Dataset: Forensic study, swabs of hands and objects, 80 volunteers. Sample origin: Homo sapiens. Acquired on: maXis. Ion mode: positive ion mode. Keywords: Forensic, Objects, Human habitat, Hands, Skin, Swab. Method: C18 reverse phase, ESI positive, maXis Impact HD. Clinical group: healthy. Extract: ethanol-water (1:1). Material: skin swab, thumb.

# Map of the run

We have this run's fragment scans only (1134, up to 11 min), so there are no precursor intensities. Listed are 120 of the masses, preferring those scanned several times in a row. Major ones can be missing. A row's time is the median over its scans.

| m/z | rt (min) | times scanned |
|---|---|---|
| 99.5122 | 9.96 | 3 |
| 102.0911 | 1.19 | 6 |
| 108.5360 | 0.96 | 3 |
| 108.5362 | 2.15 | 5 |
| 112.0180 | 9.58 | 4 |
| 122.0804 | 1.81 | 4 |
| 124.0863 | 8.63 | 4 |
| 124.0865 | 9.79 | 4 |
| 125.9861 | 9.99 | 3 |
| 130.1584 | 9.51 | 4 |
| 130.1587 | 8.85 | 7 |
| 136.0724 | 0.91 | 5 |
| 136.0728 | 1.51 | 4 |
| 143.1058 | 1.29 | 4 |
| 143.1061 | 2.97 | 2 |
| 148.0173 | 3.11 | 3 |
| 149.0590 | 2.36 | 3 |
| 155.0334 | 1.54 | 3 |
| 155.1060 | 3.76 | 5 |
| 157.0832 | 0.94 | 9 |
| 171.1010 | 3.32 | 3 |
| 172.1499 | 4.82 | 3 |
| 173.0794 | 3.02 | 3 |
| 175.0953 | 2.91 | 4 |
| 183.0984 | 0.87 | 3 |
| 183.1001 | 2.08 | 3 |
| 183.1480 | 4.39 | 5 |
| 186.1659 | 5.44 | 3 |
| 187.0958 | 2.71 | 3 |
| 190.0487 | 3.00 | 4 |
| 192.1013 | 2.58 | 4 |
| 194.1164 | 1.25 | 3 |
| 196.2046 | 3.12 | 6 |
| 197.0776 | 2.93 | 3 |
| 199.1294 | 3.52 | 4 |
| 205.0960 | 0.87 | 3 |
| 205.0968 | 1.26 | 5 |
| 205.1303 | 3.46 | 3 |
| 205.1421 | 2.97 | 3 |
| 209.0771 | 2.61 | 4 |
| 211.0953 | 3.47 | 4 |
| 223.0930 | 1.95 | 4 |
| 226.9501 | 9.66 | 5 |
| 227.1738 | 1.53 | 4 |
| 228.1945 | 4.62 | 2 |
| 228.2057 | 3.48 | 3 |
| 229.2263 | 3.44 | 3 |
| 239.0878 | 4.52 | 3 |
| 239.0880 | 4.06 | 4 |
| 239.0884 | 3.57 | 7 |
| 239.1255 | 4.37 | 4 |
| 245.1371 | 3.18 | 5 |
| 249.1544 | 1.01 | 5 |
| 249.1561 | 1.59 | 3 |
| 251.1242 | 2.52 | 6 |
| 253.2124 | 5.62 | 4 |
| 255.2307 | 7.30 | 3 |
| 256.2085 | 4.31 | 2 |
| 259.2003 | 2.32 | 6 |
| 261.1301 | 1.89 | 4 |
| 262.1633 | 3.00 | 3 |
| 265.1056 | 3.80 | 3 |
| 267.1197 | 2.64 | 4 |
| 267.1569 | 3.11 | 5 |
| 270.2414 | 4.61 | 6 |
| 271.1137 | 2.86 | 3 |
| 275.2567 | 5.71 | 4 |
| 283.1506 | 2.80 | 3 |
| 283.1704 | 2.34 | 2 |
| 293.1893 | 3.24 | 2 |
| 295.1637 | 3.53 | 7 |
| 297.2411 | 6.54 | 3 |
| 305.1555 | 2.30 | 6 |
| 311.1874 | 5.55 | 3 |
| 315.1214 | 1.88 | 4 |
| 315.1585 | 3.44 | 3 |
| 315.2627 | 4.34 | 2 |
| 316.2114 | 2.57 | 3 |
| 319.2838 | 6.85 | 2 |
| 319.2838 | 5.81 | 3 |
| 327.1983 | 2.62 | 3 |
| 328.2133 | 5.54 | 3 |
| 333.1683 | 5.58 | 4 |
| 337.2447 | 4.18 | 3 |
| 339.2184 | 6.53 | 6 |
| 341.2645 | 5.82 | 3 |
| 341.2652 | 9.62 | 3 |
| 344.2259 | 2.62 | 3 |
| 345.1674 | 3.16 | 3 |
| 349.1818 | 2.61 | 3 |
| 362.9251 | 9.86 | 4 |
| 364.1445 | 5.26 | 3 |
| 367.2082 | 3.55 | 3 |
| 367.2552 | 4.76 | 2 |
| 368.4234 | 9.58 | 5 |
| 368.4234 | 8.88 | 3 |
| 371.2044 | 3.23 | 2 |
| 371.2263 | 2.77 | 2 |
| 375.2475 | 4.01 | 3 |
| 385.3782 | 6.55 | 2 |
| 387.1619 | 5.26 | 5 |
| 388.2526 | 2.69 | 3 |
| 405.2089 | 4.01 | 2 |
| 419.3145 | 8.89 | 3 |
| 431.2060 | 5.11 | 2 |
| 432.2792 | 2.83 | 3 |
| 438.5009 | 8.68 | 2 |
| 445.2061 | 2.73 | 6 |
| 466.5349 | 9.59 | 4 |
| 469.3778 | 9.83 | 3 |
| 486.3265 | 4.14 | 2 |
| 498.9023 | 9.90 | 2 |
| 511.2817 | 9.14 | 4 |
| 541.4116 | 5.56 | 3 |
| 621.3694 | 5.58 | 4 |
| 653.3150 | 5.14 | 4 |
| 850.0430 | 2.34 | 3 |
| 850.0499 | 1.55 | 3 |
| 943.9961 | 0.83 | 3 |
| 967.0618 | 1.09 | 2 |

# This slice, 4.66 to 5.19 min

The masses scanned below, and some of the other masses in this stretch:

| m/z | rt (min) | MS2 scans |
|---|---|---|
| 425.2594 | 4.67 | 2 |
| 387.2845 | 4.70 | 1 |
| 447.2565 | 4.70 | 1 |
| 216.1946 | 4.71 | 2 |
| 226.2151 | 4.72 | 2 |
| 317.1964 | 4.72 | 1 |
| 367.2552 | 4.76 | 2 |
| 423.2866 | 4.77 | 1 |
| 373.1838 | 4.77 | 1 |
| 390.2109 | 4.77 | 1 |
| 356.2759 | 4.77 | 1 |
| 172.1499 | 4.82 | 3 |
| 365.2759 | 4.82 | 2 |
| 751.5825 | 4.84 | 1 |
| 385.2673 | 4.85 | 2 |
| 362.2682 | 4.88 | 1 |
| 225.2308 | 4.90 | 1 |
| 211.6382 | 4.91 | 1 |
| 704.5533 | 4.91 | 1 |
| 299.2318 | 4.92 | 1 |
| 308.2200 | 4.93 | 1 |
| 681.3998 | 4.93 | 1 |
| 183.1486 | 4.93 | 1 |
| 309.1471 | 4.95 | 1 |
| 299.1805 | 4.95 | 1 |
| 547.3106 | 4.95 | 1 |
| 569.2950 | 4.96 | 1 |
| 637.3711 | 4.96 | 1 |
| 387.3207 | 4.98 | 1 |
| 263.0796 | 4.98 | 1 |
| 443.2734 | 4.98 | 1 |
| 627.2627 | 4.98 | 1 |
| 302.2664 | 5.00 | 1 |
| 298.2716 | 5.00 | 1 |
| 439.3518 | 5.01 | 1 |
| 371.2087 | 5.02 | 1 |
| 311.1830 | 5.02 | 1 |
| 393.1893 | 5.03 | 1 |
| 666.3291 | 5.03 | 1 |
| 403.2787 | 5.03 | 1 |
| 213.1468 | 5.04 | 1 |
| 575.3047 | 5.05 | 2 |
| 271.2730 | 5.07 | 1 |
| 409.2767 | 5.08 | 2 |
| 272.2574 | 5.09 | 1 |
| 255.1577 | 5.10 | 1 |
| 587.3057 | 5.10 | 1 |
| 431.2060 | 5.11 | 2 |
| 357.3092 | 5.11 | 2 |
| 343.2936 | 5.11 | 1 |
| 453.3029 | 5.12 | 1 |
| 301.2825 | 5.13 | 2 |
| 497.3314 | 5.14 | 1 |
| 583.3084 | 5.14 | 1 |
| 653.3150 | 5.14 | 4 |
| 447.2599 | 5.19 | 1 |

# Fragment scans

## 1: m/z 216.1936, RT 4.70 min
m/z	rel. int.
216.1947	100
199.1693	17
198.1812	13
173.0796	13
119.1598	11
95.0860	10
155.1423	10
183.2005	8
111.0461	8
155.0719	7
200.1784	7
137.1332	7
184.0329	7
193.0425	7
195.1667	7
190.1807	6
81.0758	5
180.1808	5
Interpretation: The ion is C12H26NO2+. This scan alone may not settle the call.

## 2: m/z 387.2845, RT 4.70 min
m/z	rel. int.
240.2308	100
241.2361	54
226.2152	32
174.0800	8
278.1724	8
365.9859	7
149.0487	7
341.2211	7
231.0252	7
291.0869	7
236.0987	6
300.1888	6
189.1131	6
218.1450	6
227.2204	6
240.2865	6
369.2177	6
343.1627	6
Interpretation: Best ion formula, uncertain: C20H39N2O5+.
Peaks: m/z 240.2308 C15H30NO+; m/z 226.2152 C14H28NO+

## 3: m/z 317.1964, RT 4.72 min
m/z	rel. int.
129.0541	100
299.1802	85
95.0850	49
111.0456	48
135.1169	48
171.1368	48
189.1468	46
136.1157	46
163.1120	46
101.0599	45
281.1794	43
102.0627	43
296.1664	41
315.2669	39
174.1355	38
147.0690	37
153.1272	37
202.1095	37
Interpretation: Best ion formula, uncertain: C16H29O6+. This scan alone may not settle the call. Much of the strong signal is not assigned to this ion.

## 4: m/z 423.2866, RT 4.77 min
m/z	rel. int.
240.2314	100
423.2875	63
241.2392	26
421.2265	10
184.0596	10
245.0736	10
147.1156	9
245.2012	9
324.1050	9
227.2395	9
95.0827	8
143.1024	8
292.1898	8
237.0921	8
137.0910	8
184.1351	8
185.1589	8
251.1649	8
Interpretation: Tentatively CCCCCCCCCCCC(=O)NCCC[N+](C)(C)CC(O)CS(=O)(=O)[O-] or a related isomer (C20H42N2O5S, [M+H]+). Class: Fatty Acyls.
Peaks: m/z 423.2875 precursor; m/z 240.2314 C15H30NO+; m/z 184.0596 C8H10NO4+; m/z 147.1156 C11H15+; m/z 137.0910 C4H13N2O3+

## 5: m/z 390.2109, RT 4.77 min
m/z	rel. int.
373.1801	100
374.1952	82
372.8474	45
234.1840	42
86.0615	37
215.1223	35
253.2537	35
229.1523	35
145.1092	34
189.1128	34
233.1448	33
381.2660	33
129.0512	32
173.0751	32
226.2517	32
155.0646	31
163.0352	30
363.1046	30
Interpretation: Best ion formula, uncertain: C18H32NO8+. This spectrum alone may not be enough to confirm it. Much of the strong signal is not assigned to this ion.

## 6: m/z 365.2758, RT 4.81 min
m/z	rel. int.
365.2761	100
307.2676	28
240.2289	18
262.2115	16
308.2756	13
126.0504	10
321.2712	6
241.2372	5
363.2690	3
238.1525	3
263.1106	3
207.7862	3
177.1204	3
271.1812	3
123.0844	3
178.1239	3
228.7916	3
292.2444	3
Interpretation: Best ion formula, uncertain: C19H38N2NaO3+. This scan alone may not settle the call.

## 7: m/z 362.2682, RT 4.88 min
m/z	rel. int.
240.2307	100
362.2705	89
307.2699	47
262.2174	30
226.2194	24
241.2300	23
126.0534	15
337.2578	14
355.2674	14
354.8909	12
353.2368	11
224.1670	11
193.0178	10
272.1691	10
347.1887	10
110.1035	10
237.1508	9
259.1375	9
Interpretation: C22H36NO3+; most likely C22H35NO3 as [M+H]+. No structure assigned.

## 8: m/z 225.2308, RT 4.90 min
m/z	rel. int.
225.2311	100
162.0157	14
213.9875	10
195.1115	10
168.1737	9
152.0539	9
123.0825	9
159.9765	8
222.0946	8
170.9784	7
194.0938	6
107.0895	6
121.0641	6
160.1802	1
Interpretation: Small ions: 168.1737 C11H22N+.

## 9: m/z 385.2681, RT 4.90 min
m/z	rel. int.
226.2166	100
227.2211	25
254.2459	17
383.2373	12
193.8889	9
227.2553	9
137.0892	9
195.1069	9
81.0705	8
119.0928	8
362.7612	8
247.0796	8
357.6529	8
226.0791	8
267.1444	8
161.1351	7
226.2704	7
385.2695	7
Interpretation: Best ion formula, uncertain: C20H37N2O5+.
Peaks: m/z 385.2695 precursor; m/z 254.2459 C16H32NO+; m/z 226.2166 C14H28NO+; m/z 81.0705 C6H9+

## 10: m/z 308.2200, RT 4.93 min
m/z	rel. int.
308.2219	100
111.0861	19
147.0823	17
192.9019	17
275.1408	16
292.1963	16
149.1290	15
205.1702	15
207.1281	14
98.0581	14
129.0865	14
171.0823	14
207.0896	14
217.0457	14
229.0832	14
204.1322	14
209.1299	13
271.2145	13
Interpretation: Best ion formula, uncertain: C18H30NO3+. This scan alone may not settle the call. Much of the strong signal is not assigned to this ion.

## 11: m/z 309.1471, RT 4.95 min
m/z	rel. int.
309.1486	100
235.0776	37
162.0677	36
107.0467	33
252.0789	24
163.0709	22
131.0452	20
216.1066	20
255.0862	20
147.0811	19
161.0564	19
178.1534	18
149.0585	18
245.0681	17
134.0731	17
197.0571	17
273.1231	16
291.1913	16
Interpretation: Best ion formula, uncertain: C20H21O3+. Much of the strong signal is not assigned to this ion.

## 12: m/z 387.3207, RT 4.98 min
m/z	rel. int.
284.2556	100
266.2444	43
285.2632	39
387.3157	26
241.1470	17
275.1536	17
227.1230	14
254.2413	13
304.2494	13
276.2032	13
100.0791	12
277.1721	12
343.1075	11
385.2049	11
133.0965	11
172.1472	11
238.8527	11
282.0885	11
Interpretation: Small ions: 133.0965 C5H13N2O2+.

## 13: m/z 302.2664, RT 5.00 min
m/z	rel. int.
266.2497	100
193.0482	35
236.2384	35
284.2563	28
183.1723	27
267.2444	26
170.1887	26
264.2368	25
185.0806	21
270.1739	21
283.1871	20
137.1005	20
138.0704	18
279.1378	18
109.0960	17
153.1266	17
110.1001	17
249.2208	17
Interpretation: Best ion formula, uncertain: C17H36NO3+. This scan alone may not settle the call. Much of the strong signal is not assigned to this ion.

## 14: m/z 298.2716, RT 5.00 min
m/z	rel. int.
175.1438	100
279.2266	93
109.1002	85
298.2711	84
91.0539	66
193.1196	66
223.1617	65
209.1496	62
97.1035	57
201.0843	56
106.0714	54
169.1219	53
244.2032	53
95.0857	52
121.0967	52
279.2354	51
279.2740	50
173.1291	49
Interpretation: Best ion formula, uncertain: C18H36NO2+. This scan alone may not settle the call. Much of the strong signal is not assigned to this ion.

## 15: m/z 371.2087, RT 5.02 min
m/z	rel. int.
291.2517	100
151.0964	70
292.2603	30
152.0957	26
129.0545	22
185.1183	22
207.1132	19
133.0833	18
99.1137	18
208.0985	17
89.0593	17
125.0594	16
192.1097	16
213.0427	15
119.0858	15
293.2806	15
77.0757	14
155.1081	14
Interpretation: Losses from the precursor: SO3 to 291.2517. Small ions: 119.0858 C9H11+, 89.0593 C4H9O2+. Possible markers: 89.0593 (polyethylene glycol unit).

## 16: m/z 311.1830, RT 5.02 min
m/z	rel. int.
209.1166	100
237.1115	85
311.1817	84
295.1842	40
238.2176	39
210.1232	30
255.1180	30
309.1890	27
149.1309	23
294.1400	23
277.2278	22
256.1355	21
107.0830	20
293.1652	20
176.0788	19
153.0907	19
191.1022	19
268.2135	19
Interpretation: Losses from the precursor: C6H10O5 to 149.1309.

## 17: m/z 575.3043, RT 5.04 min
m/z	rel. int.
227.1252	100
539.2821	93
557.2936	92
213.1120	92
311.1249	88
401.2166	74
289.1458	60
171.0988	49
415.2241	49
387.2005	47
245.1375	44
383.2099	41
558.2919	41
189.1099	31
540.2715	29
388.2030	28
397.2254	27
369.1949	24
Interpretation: Losses from the precursor: H2O to 557.2936, 2 H2O to 539.2821.

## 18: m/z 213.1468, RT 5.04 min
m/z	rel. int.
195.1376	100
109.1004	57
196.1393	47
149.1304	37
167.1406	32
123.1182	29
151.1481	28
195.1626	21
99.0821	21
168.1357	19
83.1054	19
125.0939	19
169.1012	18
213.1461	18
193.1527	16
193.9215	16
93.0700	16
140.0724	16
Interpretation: Best ion formula, uncertain: C12H21O3+.

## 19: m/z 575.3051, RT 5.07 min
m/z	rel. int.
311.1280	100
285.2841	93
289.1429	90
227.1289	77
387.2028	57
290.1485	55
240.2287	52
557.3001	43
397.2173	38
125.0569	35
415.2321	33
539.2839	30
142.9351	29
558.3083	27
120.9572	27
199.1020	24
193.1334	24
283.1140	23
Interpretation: Best ion formula, uncertain: C28H47O12+. This spectrum alone may not be enough to confirm it.

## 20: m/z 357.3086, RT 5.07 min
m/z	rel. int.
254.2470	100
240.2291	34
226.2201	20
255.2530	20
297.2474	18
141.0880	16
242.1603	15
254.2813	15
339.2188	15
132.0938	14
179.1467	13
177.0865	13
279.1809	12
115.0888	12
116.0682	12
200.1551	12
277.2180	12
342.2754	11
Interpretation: Best ion formula, uncertain: C20H41N2O3+. This scan alone may not settle the call. Much of the strong signal is not assigned to this ion.

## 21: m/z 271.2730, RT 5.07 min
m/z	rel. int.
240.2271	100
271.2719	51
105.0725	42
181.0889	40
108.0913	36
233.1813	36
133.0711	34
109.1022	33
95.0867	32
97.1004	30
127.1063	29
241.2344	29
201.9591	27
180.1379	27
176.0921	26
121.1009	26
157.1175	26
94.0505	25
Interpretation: Best ion formula, uncertain: C16H35N2O+. This scan alone may not settle the call. Much of the strong signal is not assigned to this ion.

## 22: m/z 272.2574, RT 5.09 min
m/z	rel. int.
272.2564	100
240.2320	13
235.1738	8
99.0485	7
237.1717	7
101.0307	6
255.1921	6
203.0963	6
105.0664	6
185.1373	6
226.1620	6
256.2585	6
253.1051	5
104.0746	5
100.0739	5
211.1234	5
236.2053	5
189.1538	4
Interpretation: C16H34NO2+; most likely C16H33NO2 as [M+H]+. No structure assigned.

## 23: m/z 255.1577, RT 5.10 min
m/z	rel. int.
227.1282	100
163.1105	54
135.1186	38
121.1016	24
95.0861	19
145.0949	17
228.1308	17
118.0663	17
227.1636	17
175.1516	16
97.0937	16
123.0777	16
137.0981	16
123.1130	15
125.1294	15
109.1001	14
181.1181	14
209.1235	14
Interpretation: Best ion formula, uncertain: C14H23O4+. Much of the strong signal is not assigned to this ion.

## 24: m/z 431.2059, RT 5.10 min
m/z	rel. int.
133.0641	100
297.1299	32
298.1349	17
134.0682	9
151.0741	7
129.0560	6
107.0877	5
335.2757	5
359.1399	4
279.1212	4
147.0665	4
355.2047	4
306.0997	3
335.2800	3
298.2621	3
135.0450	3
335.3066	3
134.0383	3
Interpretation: Best ion formula, uncertain: C24H31O7+. This scan alone may not settle the call.
Peaks: m/z 298.1349 C22H18O+•; m/z 151.0741 C9H11O2+; m/z 133.0641 C9H9O+

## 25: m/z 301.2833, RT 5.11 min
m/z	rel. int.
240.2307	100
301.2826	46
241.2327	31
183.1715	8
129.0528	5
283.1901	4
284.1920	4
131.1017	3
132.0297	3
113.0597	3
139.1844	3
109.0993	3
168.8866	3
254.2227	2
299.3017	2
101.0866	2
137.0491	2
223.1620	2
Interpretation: Best ion formula, uncertain: C17H37N2O2+. This scan alone may not settle the call.
Chance of each structure: lauramidopropyl dimethylamine oxide, CCCCCCCCCCCC(=O)NCCC[N+](C)(C)[O-] as [M+H]+: 24%; N-[3-(2-hydroxyethylamino)propyl]dodecanamide, CCCCCCCCCCCC(=O)NCCCNCCO as [M+H]+: 6%; 3-(dodecanoylamino)propyl-hydroxy-dimethylazanium, CCCCCCCCCCCC(=O)NCCC[N+](C)(C)O as [M]+: 5%; N-[3-(1-hydroxyethylamino)propyl]dodecanamide, CCCCCCCCCCCC(=O)NCCCNC(C)O as [M+H]+: 4%; N-[2-(2-hydroxyethylamino)ethyl]tridecanamide, CCCCCCCCCCCCC(=O)NCCNCCO as [M+H]+: 3%; something else: 58%
Peaks: m/z 301.2826 precursor; m/z 240.2307 C15H30NO+

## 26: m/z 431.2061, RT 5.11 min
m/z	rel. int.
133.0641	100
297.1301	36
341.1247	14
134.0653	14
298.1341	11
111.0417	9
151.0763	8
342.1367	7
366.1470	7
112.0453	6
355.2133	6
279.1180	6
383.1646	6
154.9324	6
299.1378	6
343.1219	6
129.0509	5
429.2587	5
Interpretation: Best ion formula, uncertain: C24H31O7+. This scan alone may not settle the call.
Peaks: m/z 133.0641 C9H9O+

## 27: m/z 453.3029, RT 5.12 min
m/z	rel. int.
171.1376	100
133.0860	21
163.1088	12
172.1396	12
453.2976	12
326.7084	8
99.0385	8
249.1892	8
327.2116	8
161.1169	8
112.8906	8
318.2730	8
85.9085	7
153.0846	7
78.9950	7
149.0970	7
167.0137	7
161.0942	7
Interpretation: Best ion formula, uncertain: C22H45O9+. This scan alone may not settle the call.
Chance of each structure for C22H44O9 [M+H]+: CCCCC(CC)C(=O)OCCOCCOCCOCCOCCOCCOCCO: 9%; CCCCCCCC(=O)OCCOCCOCCOCCOCCOCCOCCO: 6%; something else: 85%
Peaks: m/z 171.1376 C10H19O2+; m/z 161.1169 C8H17O3+; m/z 133.0860 C6H13O3+

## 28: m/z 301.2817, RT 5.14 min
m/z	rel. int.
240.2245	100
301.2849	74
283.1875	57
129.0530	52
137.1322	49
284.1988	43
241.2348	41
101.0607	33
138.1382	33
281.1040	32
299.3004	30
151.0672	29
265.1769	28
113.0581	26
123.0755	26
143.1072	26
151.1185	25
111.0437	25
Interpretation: Best ion formula, uncertain: C17H37N2O2+. This scan alone may not settle the call. Much of the strong signal is not assigned to this ion.

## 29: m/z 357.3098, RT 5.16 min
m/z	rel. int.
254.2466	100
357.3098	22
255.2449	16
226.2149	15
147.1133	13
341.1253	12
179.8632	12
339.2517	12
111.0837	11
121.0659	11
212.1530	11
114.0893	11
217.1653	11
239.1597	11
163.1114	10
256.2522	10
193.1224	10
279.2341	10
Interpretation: Best ion formula, uncertain: C20H41N2O3+. This scan alone may not settle the call.
Peaks: m/z 357.3098 precursor; m/z 254.2466 C16H32NO+; m/z 226.2149 C14H28NO+; m/z 193.1224 C12H17O2+; m/z 163.1114 C11H15O+; m/z 147.1133 C6H15N2O2+

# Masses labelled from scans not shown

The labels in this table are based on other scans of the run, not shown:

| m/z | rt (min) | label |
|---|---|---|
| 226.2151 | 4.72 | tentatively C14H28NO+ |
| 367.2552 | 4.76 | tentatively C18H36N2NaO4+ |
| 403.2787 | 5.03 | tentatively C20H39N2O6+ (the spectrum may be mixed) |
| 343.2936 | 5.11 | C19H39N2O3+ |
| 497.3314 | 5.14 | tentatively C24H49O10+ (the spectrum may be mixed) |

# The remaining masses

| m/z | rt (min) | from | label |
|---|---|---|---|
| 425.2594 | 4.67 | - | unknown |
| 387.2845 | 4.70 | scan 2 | tentatively C20H39N2O5+ |
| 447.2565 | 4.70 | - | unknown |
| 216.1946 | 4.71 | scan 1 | probably C12H26NO2+ |
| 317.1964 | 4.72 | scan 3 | tentatively C16H29O6+ (the spectrum may be mixed) |
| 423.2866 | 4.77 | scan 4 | tentatively CCCCCCCCCCCC(=O)NCCC[N+](C)(C)CC(O)CS(=O)(=O)[O-] or an isomer, C20H42N2O5S [M+H]+, usually a lab contaminant |
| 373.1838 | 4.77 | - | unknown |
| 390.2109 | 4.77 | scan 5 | tentatively C18H32NO8+ (the spectrum may be mixed) |
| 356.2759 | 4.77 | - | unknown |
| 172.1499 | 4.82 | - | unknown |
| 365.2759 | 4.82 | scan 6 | tentatively C19H38N2NaO3+ |
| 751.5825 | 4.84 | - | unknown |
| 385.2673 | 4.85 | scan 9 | tentatively C20H37N2O5+ |
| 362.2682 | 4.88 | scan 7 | probably C22H35NO3 [M+H]+ |
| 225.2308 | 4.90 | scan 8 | unknown |
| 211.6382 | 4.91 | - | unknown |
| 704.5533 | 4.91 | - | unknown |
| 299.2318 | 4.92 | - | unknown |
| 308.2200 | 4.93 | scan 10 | tentatively C18H30NO3+ (the spectrum may be mixed) |
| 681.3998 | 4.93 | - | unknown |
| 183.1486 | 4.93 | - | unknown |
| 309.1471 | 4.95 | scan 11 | tentatively C20H21O3+ (the spectrum may be mixed) |
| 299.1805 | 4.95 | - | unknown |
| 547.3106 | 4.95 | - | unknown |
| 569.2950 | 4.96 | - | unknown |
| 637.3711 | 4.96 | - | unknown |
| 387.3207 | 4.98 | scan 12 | unknown |
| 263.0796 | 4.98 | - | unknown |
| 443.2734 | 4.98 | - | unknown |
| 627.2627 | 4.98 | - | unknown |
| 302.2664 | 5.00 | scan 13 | tentatively C17H36NO3+ (the spectrum may be mixed) |
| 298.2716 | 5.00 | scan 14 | tentatively C18H36NO2+ (the spectrum may be mixed) |
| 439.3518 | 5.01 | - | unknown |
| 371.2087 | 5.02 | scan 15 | unknown |
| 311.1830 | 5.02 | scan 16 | unknown |
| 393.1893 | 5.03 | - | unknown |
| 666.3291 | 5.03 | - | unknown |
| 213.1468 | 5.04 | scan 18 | tentatively C12H21O3+ |
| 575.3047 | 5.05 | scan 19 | tentatively C28H47O12+ |
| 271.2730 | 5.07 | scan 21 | tentatively C16H35N2O+ (the spectrum may be mixed) |
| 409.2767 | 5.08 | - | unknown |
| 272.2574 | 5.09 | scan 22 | probably C16H33NO2 [M+H]+ |
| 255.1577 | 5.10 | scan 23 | tentatively C14H23O4+ (the spectrum may be mixed) |
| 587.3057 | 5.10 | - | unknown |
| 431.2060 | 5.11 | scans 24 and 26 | tentatively C24H31O7+ |
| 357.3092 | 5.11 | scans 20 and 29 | tentatively C20H41N2O3+ (the spectrum may be mixed) |
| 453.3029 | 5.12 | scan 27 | tentatively C22H45O9+ |
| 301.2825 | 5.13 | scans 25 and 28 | tentatively C17H37N2O2+ |
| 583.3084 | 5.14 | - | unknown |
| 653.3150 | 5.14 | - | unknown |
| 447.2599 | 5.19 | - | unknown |